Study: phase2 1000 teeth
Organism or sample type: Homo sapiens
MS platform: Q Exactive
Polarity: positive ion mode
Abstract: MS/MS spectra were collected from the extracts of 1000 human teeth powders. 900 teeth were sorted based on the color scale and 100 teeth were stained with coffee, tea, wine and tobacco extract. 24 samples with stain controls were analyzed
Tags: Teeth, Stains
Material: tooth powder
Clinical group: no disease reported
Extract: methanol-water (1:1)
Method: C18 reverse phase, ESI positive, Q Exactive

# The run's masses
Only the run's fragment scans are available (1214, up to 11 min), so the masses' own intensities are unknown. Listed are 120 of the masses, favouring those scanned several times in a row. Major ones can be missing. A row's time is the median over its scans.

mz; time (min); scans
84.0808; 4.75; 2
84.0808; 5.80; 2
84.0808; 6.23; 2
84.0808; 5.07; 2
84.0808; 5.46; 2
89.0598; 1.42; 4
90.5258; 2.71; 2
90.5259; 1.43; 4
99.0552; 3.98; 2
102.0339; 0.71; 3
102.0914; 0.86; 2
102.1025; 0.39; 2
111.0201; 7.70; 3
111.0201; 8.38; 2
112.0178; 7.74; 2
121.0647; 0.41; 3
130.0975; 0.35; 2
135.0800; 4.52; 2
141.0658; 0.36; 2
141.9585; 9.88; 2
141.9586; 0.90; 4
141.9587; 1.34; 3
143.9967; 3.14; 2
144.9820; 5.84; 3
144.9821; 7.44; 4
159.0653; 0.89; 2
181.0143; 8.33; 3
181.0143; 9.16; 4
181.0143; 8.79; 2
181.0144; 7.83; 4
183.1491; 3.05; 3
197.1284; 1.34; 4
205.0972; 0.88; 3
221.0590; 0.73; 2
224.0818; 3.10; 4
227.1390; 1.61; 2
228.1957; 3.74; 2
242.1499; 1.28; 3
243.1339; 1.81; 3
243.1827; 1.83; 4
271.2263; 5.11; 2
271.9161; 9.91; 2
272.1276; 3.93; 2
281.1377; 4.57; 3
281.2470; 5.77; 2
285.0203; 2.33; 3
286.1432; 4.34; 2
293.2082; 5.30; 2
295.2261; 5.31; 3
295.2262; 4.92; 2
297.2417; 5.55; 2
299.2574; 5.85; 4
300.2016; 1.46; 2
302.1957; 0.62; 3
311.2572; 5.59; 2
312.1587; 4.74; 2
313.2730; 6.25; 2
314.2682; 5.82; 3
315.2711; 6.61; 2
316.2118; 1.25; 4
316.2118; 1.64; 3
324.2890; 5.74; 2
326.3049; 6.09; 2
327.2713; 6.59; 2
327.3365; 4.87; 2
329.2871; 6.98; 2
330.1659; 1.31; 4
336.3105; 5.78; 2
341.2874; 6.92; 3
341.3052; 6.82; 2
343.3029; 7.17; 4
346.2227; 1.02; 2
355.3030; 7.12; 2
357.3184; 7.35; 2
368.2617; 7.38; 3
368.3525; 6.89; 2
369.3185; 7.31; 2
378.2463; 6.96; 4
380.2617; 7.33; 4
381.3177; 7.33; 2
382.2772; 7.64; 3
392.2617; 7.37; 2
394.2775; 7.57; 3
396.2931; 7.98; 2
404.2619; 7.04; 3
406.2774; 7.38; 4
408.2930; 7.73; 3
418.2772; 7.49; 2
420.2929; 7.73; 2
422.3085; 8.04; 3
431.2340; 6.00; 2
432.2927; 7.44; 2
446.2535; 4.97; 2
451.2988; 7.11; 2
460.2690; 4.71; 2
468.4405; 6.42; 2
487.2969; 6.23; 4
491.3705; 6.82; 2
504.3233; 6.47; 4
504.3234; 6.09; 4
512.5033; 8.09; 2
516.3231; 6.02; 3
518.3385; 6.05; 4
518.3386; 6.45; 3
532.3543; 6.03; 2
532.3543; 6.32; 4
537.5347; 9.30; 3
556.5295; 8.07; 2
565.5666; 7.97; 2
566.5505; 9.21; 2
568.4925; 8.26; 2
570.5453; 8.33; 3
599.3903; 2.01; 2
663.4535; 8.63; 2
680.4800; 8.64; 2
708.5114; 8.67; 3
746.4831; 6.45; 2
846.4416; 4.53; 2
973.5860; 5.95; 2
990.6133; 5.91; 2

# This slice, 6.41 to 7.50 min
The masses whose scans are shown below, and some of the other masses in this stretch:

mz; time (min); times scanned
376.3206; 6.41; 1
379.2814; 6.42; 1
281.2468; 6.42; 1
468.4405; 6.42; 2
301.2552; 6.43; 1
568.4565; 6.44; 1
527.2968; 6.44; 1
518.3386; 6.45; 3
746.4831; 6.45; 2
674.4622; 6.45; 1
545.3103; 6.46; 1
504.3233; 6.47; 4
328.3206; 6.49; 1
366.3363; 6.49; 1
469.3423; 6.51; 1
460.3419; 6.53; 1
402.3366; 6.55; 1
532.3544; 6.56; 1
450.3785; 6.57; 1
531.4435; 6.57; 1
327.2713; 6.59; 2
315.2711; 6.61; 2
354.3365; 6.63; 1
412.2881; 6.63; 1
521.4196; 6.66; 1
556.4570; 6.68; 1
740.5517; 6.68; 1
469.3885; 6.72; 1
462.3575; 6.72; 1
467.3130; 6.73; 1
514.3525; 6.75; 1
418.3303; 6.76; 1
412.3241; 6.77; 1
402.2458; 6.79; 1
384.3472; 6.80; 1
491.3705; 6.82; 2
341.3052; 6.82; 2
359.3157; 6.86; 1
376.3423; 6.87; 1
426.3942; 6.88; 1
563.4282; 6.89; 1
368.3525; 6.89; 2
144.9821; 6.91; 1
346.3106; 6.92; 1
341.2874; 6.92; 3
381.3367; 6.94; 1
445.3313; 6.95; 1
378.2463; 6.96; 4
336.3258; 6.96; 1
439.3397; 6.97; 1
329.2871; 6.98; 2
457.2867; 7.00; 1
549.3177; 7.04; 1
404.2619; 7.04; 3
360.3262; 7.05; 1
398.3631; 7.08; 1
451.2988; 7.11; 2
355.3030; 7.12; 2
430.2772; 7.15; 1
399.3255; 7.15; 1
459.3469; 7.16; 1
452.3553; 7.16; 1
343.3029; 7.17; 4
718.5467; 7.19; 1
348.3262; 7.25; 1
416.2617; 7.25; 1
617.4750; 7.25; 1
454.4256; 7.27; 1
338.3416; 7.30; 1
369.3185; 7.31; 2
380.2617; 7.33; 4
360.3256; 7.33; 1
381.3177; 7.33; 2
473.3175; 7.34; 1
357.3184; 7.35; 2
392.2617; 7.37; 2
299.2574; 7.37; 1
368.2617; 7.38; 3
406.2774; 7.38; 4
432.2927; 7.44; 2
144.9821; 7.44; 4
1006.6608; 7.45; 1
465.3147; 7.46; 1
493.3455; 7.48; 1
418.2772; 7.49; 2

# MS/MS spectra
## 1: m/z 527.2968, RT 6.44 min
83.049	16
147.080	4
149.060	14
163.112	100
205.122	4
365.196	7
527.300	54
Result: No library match. Ranked ion formulas (unconfirmed): C29H44NaO7+, score 0.41; C26H43N2O9+, score 0.22. Fragments with one fitting formula: 163.112 C11H15O+, 83.049 C5H7O+.

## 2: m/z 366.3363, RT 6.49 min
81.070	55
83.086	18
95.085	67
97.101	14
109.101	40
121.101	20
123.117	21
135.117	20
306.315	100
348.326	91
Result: The ion is C23H44NO2+. (p = 0.98).
Peak assignments:
- 348.326 = C23H42NO+ loss of H2O
- 306.315 = C21H40N+ loss of C2H4O2
- 135.117 = C10H15+
- 123.117 = C9H15+
- 121.101 = C9H13+
- 109.101 = C8H13+
- 97.101 = C7H13+
- 95.085 = C7H11+
- 83.086 = C6H11+
- 81.070 = C6H9+

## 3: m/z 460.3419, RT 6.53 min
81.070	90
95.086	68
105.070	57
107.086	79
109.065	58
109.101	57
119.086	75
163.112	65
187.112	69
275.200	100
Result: Best ion formula, uncertain: C28H46NO4+. (p = 0.88).
Peak assignments:
- 275.200 = C18H27O2+ loss of C10H19NO2
- 187.112 = C13H15O+
- 163.112 = C11H15O+
- 119.086 = C9H11+
- 109.101 = C8H13+
- 109.065 = C7H9O+
- 107.086 = C8H11+
- 105.070 = C8H9+
- 95.086 = C7H11+
- 81.070 = C6H9+

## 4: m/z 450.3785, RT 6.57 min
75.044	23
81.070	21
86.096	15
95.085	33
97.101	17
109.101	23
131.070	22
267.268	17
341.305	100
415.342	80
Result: Likely formula C24H48O6 ([M+NH4]+, ion C24H52NO6+). (p = 0.98).
Peak assignments:
- 415.342 = C24H47O5+ loss of H2O + NH3
- 341.305 = C21H41O3+
- 131.070 = C6H11O3+
- 109.101 = C8H13+
- 97.101 = C7H13+
- 95.085 = C7H11+
- 81.070 = C6H9+
- 75.044 = C3H7O2+
Possible structures for C24H48O6 [M+NH4]+ (probability):
- 3-(2,3-Dihydroxypropoxy)-2-hydroxypropyl stearate, CCCCCCCCCCCCCCCCCC(=O)OCC(O)COCC(O)CO 49%
- CCCCCCCCCCCCCCCCCC(=O)OC(CO)COCC(O)CO 9%
- CC(C)CCCCCCCCCCCCCCC(=O)OCC(O)COCC(O)CO 7%
- [2-(2,3-dihydroxypropoxy)-3-hydroxypropyl] octadecanoate, CCCCCCCCCCCCCCCCCC(=O)OCC(CO)OCC(O)CO 4%
- something else 31%

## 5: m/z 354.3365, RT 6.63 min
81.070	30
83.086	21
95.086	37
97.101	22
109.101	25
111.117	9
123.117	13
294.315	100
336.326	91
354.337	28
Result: Likely formula C22H43NO2 ([M+H]+, ion C22H44NO2+). (p = 0.84).
Peak assignments:
- 354.337 = precursor
- 336.326 = C22H42NO+ loss of H2O
- 294.315 = C20H40N+ loss of C2H4O2
- 123.117 = C9H15+
- 111.117 = C8H15+
- 109.101 = C8H13+
- 97.101 = C7H13+
- 95.086 = C7H11+
- 83.086 = C6H11+
- 81.070 = C6H9+

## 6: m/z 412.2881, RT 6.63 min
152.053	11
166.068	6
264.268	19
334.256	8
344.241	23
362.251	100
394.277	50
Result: Likely formula C23H41NO3S ([M+H]+, ion C23H42NO3S+). (p = 0.97).
Peak assignments:
- 394.277 = C23H40NO2S+ loss of H2O
- 362.251 = C22H36NOS+
- 344.241 = C22H34NS+
- 334.256 = C21H36NS+ loss of C2H6O3
- 264.268 = C18H34N+ loss of C5H8O3S
- 166.068 = C9H12NS+
- 152.053 = C8H10NS+

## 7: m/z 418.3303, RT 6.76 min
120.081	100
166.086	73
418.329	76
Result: Putatively Phe-C17:0 (C26H43NO3, [M+H]+): CCCCCCCCCCCCCCCCC(=O)NC(Cc1ccccc1)C(=O)O Chain, branch and double-bond positions are not determined.
Peak assignments:
- 418.329 = precursor
- 166.086 = C9H12NO2+
- 120.081 = C8H10N+

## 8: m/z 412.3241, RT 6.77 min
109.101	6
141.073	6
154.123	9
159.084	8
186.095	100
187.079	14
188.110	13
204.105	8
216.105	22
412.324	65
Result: C24H46NO2S+ fits the precursor's mass; [M+H]+ of C24H45NO2S. Structure not assigned.
Peak assignments:
- 412.324 = precursor
- 216.105 = C10H18NO2S+ loss of C14H28
- 204.105 = C9H18NO2S+
- 188.110 = C9H18NOS+
- 187.079 = C9H15O2S+
- 186.095 = C9H16NOS+
- 159.084 = C8H15OS+
- 154.123 = C9H16NO+
- 141.073 = C8H13S+
- 109.101 = C8H13+

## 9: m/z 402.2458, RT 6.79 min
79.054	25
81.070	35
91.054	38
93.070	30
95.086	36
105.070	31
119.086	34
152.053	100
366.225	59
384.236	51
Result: Best ion formula, uncertain: C24H36NO2S+. (p = 0.76).
Peak assignments:
- 384.236 = C24H34NOS+ loss of H2O
- 366.225 = C24H32NS+ loss of 2 H2O
- 152.053 = C8H10NS+
- 119.086 = C9H11+
- 105.070 = C8H9+
- 95.086 = C7H11+
- 93.070 = C7H9+
- 91.054 = C7H7+
- 81.070 = C6H9+
- 79.054 = C6H7+
Possible structures for C24H35NO2S [M+H]+ (probability):
- CC12CCC(O)CC1=CCC1C2CCC2(C)C1CCC2C(C)(O)c1nccs1 15%
- CCOc1csc(C2CCC3C4CC=C5CC(O)CCC5(C)C4CCC23C)n1 6%
- something else 79%

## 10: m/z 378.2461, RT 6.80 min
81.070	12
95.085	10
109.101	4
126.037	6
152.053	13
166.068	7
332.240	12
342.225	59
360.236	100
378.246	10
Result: Best ion formula, uncertain: C22H36NO2S+. (p = 0.69).
Peak assignments:
- 378.246 = precursor
- 360.236 = C22H34NOS+ loss of H2O
- 342.225 = C22H32NS+ loss of 2 H2O
- 332.240 = C21H34NS+ loss of CH2O2
- 166.068 = C9H12NS+
- 152.053 = C8H10NS+
- 126.037 = C6H8NS+
- 109.101 = C8H13+
- 95.085 = C7H11+
- 81.070 = C6H9+

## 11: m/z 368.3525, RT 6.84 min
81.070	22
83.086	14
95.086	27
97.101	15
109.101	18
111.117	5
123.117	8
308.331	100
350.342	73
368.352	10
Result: Likely formula C23H45NO2 ([M+H]+, ion C23H46NO2+). (p = 0.84).
Peak assignments:
- 368.352 = precursor
- 350.342 = C23H44NO+ loss of H2O
- 308.331 = C21H42N+ loss of C2H4O2
- 123.117 = C9H15+
- 111.117 = C8H15+
- 109.101 = C8H13+
- 97.101 = C7H13+
- 95.086 = C7H11+
- 83.086 = C6H11+
- 81.070 = C6H9+

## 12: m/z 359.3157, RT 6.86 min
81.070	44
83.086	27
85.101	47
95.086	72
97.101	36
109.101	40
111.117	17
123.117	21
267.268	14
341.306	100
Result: Level 3: C21H42O4 | [M+H]+ | MG 18:0 or isomer. Branching and the place of the chain on the backbone are not determined.
Peak assignments:
- 341.306 = C21H41O3+ loss of H2O
- 267.268 = C18H35O+ loss of C3H8O3
- 123.117 = C9H15+
- 111.117 = C8H15+
- 109.101 = C8H13+
- 97.101 = C7H13+
- 95.086 = C7H11+
- 85.101 = C6H13+
- 83.086 = C6H11+
- 81.070 = C6H9+

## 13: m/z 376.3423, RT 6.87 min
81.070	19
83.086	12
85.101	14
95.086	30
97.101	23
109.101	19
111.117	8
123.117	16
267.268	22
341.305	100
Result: Elutes with scan 12, and together they fit one molecule, C21H42O4, as [M+H]+ there and [M+NH4]+ here. A weak lead: MG 18:0, C21H42O4, [M+NH4]+. (p = 0.69).
Peak assignments:
- 341.305 = C21H41O3+ loss of H2O + NH3
- 267.268 = C18H35O+
- 123.117 = C9H15+
- 111.117 = C8H15+
- 109.101 = C8H13+
- 97.101 = C7H13+
- 95.086 = C7H11+
- 85.101 = C6H13+
- 83.086 = C6H11+
- 81.070 = C6H9+

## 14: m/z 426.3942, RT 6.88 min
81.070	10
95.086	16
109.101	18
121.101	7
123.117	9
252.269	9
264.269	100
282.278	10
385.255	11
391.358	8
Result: Probably Cer 26:1;O2, C26H51NO3, as [M+H]+. (p = 0.82).
Peak assignments:
- 391.358 = C26H47O2+ loss of H2O + NH3
- 282.278 = C18H36NO+ loss of C8H16O2
- 264.269 = C18H34N+ loss of C8H18O3
- 252.269 = C17H34N+ loss of C9H18O3
- 123.117 = C9H15+
- 121.101 = C9H13+
- 109.101 = C8H13+
- 95.086 = C7H11+
- 81.070 = C6H9+

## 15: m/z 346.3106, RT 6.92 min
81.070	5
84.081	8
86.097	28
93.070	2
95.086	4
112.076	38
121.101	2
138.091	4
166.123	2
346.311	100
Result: Likely formula C23H39NO ([M+H]+, ion C23H40NO+). (p = 0.96).
Peak assignments:
- 346.311 = precursor
- 166.123 = C10H16NO+ loss of C13H24
- 138.091 = C8H12NO+
- 121.101 = C9H13+
- 112.076 = C6H10NO+
- 95.086 = C7H11+
- 93.070 = C7H9+
- 86.097 = C5H12N+
- 84.081 = C5H10N+
- 81.070 = C6H9+

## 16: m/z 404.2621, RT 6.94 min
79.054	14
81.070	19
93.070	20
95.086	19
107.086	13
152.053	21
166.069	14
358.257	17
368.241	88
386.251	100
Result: Best ion formula, uncertain: C24H38NO2S+. (p = 0.74).
Peak assignments:
- 386.251 = C24H36NOS+ loss of H2O
- 368.241 = C24H34NS+ loss of 2 H2O
- 358.257 = C23H36NS+ loss of CH2O2
- 166.069 = C9H12NS+
- 152.053 = C8H10NS+
- 107.086 = C8H11+
- 95.086 = C7H11+
- 93.070 = C7H9+
- 81.070 = C6H9+
- 79.054 = C6H7+

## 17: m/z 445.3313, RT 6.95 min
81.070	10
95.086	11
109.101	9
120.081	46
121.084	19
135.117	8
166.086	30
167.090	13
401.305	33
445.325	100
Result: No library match. No formula scored well. Fragments with one fitting formula: 135.117 C10H15+, 120.081 C8H10N+, 109.101 C8H13+, 95.086 C7H11+, 81.070 C6H9+. Often a marker: 120.081 (phenylalanine immonium); isomers are possible.

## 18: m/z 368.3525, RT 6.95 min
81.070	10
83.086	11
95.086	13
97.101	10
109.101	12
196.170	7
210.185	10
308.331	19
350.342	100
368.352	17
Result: Likely formula C23H45NO2 ([M+H]+, ion C23H46NO2+). (p = 0.81).
Peak assignments:
- 368.352 = precursor
- 350.342 = C23H44NO+ loss of H2O
- 308.331 = C21H42N+ loss of C2H4O2
- 210.185 = C13H24NO+ loss of C10H22O
- 196.170 = C12H22NO+ loss of C11H24O
- 109.101 = C8H13+
- 97.101 = C7H13+
- 95.086 = C7H11+
- 83.086 = C6H11+
- 81.070 = C6H9+

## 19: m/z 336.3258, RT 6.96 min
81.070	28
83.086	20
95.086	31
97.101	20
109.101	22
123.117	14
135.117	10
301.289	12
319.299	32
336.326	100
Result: The ion is C22H42NO+. (p = 0.99).
Peak assignments:
- 336.326 = precursor
- 319.299 = C22H39O+ loss of NH3
- 301.289 = C22H37+ loss of H2O + NH3
- 135.117 = C10H15+
- 123.117 = C9H15+
- 109.101 = C8H13+
- 97.101 = C7H13+
- 95.086 = C7H11+
- 83.086 = C6H11+
- 81.070 = C6H9+

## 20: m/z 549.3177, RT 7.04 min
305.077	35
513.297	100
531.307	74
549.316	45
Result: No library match. Ranked ion formulas (unconfirmed): C30H49N2O3S2+, score 0.48. Losses from the precursor: H2O to 531.307, 2 H2O to 513.297.

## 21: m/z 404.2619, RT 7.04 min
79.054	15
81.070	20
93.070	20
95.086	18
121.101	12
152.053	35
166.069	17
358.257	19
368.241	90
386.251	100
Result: Best ion formula, uncertain: C24H38NO2S+. (p = 0.74).
Peak assignments:
- 386.251 = C24H36NOS+ loss of H2O
- 368.241 = C24H34NS+ loss of 2 H2O
- 358.257 = C23H36NS+ loss of CH2O2
- 166.069 = C9H12NS+
- 152.053 = C8H10NS+
- 121.101 = C9H13+
- 95.086 = C7H11+
- 93.070 = C7H9+
- 81.070 = C6H9+
- 79.054 = C6H7+

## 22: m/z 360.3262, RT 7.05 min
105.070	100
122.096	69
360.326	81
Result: Likely formula C24H41NO ([M+H]+, ion C24H42NO+). (p = 1.00).
Peak assignments:
- 360.326 = precursor
- 122.096 = C8H12N+
- 105.070 = C8H9+

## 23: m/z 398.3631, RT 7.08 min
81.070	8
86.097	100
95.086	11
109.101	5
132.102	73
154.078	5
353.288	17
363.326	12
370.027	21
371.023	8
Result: The ion is C24H48NO3+. (p = 1.00).
Peak assignments:
- 363.326 = C24H43O2+ loss of H2O + NH3
- 132.102 = C6H14NO2+
- 109.101 = C8H13+
- 95.086 = C7H11+
- 86.097 = C5H12N+
- 81.070 = C6H9+

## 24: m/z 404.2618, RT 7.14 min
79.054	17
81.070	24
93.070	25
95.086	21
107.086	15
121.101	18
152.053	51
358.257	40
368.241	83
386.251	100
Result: Best ion formula, uncertain: C24H38NO2S+. (p = 0.74).
Peak assignments:
- 386.251 = C24H36NOS+ loss of H2O
- 368.241 = C24H34NS+ loss of 2 H2O
- 358.257 = C23H36NS+ loss of CH2O2
- 152.053 = C8H10NS+
- 121.101 = C9H13+
- 107.086 = C8H11+
- 95.086 = C7H11+
- 93.070 = C7H9+
- 81.070 = C6H9+
- 79.054 = C6H7+

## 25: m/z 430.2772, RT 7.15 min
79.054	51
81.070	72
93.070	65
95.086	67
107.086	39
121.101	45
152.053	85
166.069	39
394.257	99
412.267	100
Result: Best ion formula, uncertain: C26H40NO2S+. (p = 0.79).
Peak assignments:
- 412.267 = C26H38NOS+ loss of H2O
- 394.257 = C26H36NS+ loss of 2 H2O
- 166.069 = C9H12NS+
- 152.053 = C8H10NS+
- 121.101 = C9H13+
- 107.086 = C8H11+
- 95.086 = C7H11+
- 93.070 = C7H9+
- 81.070 = C6H9+
- 79.054 = C6H7+

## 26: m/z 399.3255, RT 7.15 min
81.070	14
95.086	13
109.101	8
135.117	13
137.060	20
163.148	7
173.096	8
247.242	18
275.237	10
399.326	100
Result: The ion is C27H43O2+. (p = 1.00).
Peak assignments:
- 399.326 = precursor
- 275.237 = C19H31O+ loss of C8H12O
- 247.242 = C18H31+ loss of C9H12O2
- 173.096 = C12H13O+
- 163.148 = C12H19+
- 137.060 = C8H9O2+
- 135.117 = C10H15+
- 109.101 = C8H13+
- 95.086 = C7H11+
- 81.070 = C6H9+
Possible structures for C27H42O2 [M+H]+ (probability):
- CC(C)CCCC(C)C1CCC2C3CCC4=CC(=O)C(O)=CC4(C)C3CCC12C 9%
- Cholest-4-ene-3,6-dione, (8x,9x,14x)-, CC(C)CCCC(C)C1CCC2C3CC(=O)C4=CC(=O)CCC4(C)C3CCC12C 5%
- CC(CCCC(C)(C)O)C1CCC2C3CC=C4CC(=O)C=CC4(C)C3CCC12C 4%
- CC(C)CCCC(C)C1CCC2C3CCC45OC4C(=O)C=CC5(C)C3CCC12C 4%
- CC(C)CCCC(C)C1CCC2C3CCC4=CC(=O)CC(=O)C4(C)C3CCC12C (in silico) 3%
- something else 75%

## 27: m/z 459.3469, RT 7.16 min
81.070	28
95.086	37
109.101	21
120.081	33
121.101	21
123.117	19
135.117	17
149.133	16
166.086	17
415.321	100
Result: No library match. No formula scored well. Fragments with one fitting formula: 149.133 C11H17+, 135.117 C10H15+, 123.117 C9H15+, 121.101 C9H13+, 120.081 C8H10N+, 109.101 C8H13+, 95.086 C7H11+, 81.070 C6H9+. Often a marker: 120.081 (phenylalanine immonium); isomers are possible.

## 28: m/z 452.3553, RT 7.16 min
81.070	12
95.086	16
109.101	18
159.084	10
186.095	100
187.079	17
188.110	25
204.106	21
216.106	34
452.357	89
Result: Formula C27H49NO2S ([M+H]+), rings plus double bonds: 4. No structure assigned.
Peak assignments:
- 452.357 = precursor
- 216.106 = C10H18NO2S+
- 204.106 = C9H18NO2S+
- 188.110 = C9H18NOS+
- 187.079 = C9H15O2S+
- 186.095 = C9H16NOS+
- 159.084 = C8H15OS+
- 109.101 = C8H13+
- 95.086 = C7H11+
- 81.070 = C6H9+

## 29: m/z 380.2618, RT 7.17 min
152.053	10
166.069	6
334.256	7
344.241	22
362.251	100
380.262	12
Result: Best ion formula, uncertain: C22H38NO2S+. (p = 0.71).
Peak assignments:
- 380.262 = precursor
- 362.251 = C22H36NOS+ loss of H2O
- 344.241 = C22H34NS+ loss of 2 H2O
- 334.256 = C21H36NS+ loss of CH2O2
- 166.069 = C9H12NS+
- 152.053 = C8H10NS+

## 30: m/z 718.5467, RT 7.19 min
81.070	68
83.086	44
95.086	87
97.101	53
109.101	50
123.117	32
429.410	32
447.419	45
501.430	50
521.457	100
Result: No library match. No formula scored well. Fragments with one fitting formula: 123.117 C9H15+, 109.101 C8H13+, 97.101 C7H13+, 95.086 C7H11+, 83.086 C6H11+, 81.070 C6H9+.

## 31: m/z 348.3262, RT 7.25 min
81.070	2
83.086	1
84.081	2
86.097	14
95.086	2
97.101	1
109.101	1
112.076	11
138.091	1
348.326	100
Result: The ion is C23H42NO+. (p = 1.00). Class: Piperidines.
Peak assignments:
- 348.326 = precursor
- 138.091 = C8H12NO+
- 112.076 = C6H10NO+
- 109.101 = C8H13+
- 97.101 = C7H13+
- 95.086 = C7H11+
- 86.097 = C5H12N+
- 84.081 = C5H10N+
- 83.086 = C6H11+
- 81.070 = C6H9+

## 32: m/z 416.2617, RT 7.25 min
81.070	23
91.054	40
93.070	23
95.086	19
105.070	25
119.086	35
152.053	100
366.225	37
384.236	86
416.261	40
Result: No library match. Ranked ion formulas (unconfirmed): C25H38NO2S+, score 0.88. Top candidate: [M+H]+ of C25H37NO2S. If C25H38NO2S+: assigned ions: 384.236 C24H34NOS+, 366.225 C24H32NS+, 152.053 C8H10NS+, 119.086 C9H11+, 105.070 C8H9+, 95.086 C7H11+, 93.070 C7H9+, 91.054 C7H7+, 81.070 C6H9+. Losses from the precursor: CH4O to 384.236.

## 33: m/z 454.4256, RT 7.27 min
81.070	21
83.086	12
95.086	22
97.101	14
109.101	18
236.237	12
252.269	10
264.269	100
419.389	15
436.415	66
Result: Level 3: Cer 28:1;O2 | C28H55NO3 | [M+H]+.
Peak assignments:
- 436.415 = C28H54NO2+ loss of H2O
- 419.389 = C28H51O2+ loss of H2O + NH3
- 264.269 = C18H34N+ loss of C10H22O3
- 252.269 = C17H34N+
- 236.237 = C16H30N+
- 109.101 = C8H13+
- 97.101 = C7H13+
- 95.086 = C7H11+
- 83.086 = C6H11+
- 81.070 = C6H9+

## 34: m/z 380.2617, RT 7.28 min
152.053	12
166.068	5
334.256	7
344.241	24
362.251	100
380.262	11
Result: Best ion formula, uncertain: C22H38NO2S+. (p = 0.71).
Peak assignments:
- 380.262 = precursor
- 362.251 = C22H36NOS+ loss of H2O
- 344.241 = C22H34NS+ loss of 2 H2O
- 334.256 = C21H36NS+ loss of CH2O2
- 166.068 = C9H12NS+
- 152.053 = C8H10NS+

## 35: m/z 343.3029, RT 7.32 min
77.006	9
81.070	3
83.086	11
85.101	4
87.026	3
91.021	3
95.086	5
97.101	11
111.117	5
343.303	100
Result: C21H43OS+ fits the precursor's mass; [M+H]+ of C21H42OS. Structure not assigned.
Peak assignments:
- 343.303 = precursor
- 111.117 = C8H15+
- 97.101 = C7H13+
- 95.086 = C7H11+
- 91.021 = C3H7OS+
- 87.026 = C4H7S+
- 85.101 = C6H13+
- 83.086 = C6H11+
- 81.070 = C6H9+
- 77.006 = C2H5OS+

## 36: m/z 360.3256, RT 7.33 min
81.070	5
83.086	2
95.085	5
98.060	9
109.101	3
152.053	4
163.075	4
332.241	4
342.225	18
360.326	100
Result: Best ion formula, uncertain: C24H42NO+. This spectrum alone may not be enough to confirm it.

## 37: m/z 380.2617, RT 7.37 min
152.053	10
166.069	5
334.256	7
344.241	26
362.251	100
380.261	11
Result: Best ion formula, uncertain: C22H38NO2S+. (p = 0.71).
Peak assignments:
- 380.261 = precursor
- 362.251 = C22H36NOS+ loss of H2O
- 344.241 = C22H34NS+ loss of 2 H2O
- 334.256 = C21H36NS+ loss of CH2O2
- 166.069 = C9H12NS+
- 152.053 = C8H10NS+

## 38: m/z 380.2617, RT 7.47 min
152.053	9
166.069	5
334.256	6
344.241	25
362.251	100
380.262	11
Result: Best ion formula, uncertain: C22H38NO2S+. (p = 0.71).
Peak assignments:
- 380.262 = precursor
- 362.251 = C22H36NOS+ loss of H2O
- 344.241 = C22H34NS+ loss of 2 H2O
- 334.256 = C21H36NS+ loss of CH2O2
- 166.069 = C9H12NS+
- 152.053 = C8H10NS+

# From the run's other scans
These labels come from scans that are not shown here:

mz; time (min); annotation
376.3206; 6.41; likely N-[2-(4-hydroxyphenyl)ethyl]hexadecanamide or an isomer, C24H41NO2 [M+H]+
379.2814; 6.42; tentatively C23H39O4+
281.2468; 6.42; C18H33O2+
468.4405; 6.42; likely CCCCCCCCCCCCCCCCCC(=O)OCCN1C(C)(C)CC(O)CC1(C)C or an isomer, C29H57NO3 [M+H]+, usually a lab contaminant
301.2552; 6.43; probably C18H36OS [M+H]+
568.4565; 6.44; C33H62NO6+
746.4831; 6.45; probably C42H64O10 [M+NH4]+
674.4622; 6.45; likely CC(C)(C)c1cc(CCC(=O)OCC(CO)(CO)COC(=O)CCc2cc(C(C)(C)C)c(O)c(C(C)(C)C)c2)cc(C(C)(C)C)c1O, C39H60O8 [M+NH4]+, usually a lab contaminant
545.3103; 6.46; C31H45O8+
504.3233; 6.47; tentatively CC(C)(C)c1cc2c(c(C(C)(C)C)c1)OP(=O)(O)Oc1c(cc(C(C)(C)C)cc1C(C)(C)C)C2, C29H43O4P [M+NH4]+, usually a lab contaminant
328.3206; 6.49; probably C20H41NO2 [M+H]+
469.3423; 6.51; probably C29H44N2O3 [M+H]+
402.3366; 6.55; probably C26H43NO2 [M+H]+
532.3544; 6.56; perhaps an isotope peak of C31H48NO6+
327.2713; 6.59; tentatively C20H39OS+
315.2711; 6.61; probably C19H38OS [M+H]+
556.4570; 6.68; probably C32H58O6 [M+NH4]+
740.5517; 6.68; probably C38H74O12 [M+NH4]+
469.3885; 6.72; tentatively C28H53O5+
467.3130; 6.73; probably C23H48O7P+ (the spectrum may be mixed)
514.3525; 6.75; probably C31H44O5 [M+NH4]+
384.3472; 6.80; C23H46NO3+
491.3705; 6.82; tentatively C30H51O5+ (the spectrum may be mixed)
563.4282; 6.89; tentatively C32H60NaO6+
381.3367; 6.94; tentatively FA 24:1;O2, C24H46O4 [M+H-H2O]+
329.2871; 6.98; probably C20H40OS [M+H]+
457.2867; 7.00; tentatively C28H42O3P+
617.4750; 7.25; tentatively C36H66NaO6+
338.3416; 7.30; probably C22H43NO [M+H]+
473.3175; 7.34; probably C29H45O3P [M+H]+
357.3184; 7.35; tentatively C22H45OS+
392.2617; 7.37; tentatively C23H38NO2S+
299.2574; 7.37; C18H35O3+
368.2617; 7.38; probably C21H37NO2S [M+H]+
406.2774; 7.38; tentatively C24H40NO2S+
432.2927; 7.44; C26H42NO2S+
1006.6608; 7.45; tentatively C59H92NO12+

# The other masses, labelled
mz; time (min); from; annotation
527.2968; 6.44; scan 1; unknown
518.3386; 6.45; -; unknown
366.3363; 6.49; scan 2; C23H44NO2+
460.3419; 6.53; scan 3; tentatively C28H46NO4+
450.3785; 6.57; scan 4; probably C24H48O6 [M+NH4]+
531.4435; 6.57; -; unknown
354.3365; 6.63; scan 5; probably C22H43NO2 [M+H]+
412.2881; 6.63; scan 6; probably C23H41NO3S [M+H]+
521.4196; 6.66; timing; probably [M+H-H2O]+ of the molecule that gives 556.4570 (C32H58O6)
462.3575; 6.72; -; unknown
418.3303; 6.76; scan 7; putatively Phe-C17:0 or an isomer, C26H43NO3 [M+H]+
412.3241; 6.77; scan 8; probably C24H45NO2S [M+H]+
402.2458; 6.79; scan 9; tentatively C24H36NO2S+
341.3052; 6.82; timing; probably [M+H-H2O]+ of the molecule that gives 359.3157 (tentatively MG 18:0 or an isomer)
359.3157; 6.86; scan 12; tentatively MG 18:0 or an isomer, C21H42O4 [M+H]+
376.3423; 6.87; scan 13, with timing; probably [M+NH4]+ of the molecule that gives 359.3157 (tentatively MG 18:0 or an isomer)
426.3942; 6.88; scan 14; likely Cer 26:1;O2, C26H51NO3 [M+H]+
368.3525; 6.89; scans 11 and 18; probably C23H45NO2 [M+H]+
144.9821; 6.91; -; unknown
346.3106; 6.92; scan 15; probably C23H39NO [M+H]+
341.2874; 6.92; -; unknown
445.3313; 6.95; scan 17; unknown
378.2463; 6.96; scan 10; tentatively C22H36NO2S+
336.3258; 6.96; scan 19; C22H42NO+
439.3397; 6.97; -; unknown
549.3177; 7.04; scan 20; unknown
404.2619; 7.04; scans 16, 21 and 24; tentatively C24H38NO2S+
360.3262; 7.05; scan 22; probably C24H41NO [M+H]+
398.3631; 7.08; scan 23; C24H48NO3+
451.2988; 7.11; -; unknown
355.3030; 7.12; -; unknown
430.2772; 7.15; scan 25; tentatively C26H40NO2S+
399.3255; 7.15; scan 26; C27H43O2+
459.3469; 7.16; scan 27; unknown
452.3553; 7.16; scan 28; probably C27H49NO2S [M+H]+
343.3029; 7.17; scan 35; probably C21H42OS [M+H]+
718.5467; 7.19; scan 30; unknown
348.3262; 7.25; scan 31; C23H42NO+
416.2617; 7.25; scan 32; unknown
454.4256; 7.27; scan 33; Cer 28:1;O2, C28H55NO3 [M+H]+
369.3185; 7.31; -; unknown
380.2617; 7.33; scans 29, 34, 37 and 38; tentatively C22H38NO2S+
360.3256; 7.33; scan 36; tentatively C24H42NO+
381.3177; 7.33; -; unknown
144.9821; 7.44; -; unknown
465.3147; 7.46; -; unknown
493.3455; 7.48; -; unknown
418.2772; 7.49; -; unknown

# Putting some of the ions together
- At 6.68 min, 2 masses probably come from one molecule, C32H58O6: 556.4570 [M+NH4]+ and 521.4196 [M+H-H2O]+.
- At 6.86 min, 3 masses probably come from one molecule, tentatively MG 18:0 or an isomer (C21H42O4): 359.3157 [M+H]+, 376.3423 [M+NH4]+ and 341.3052 [M+H-H2O]+.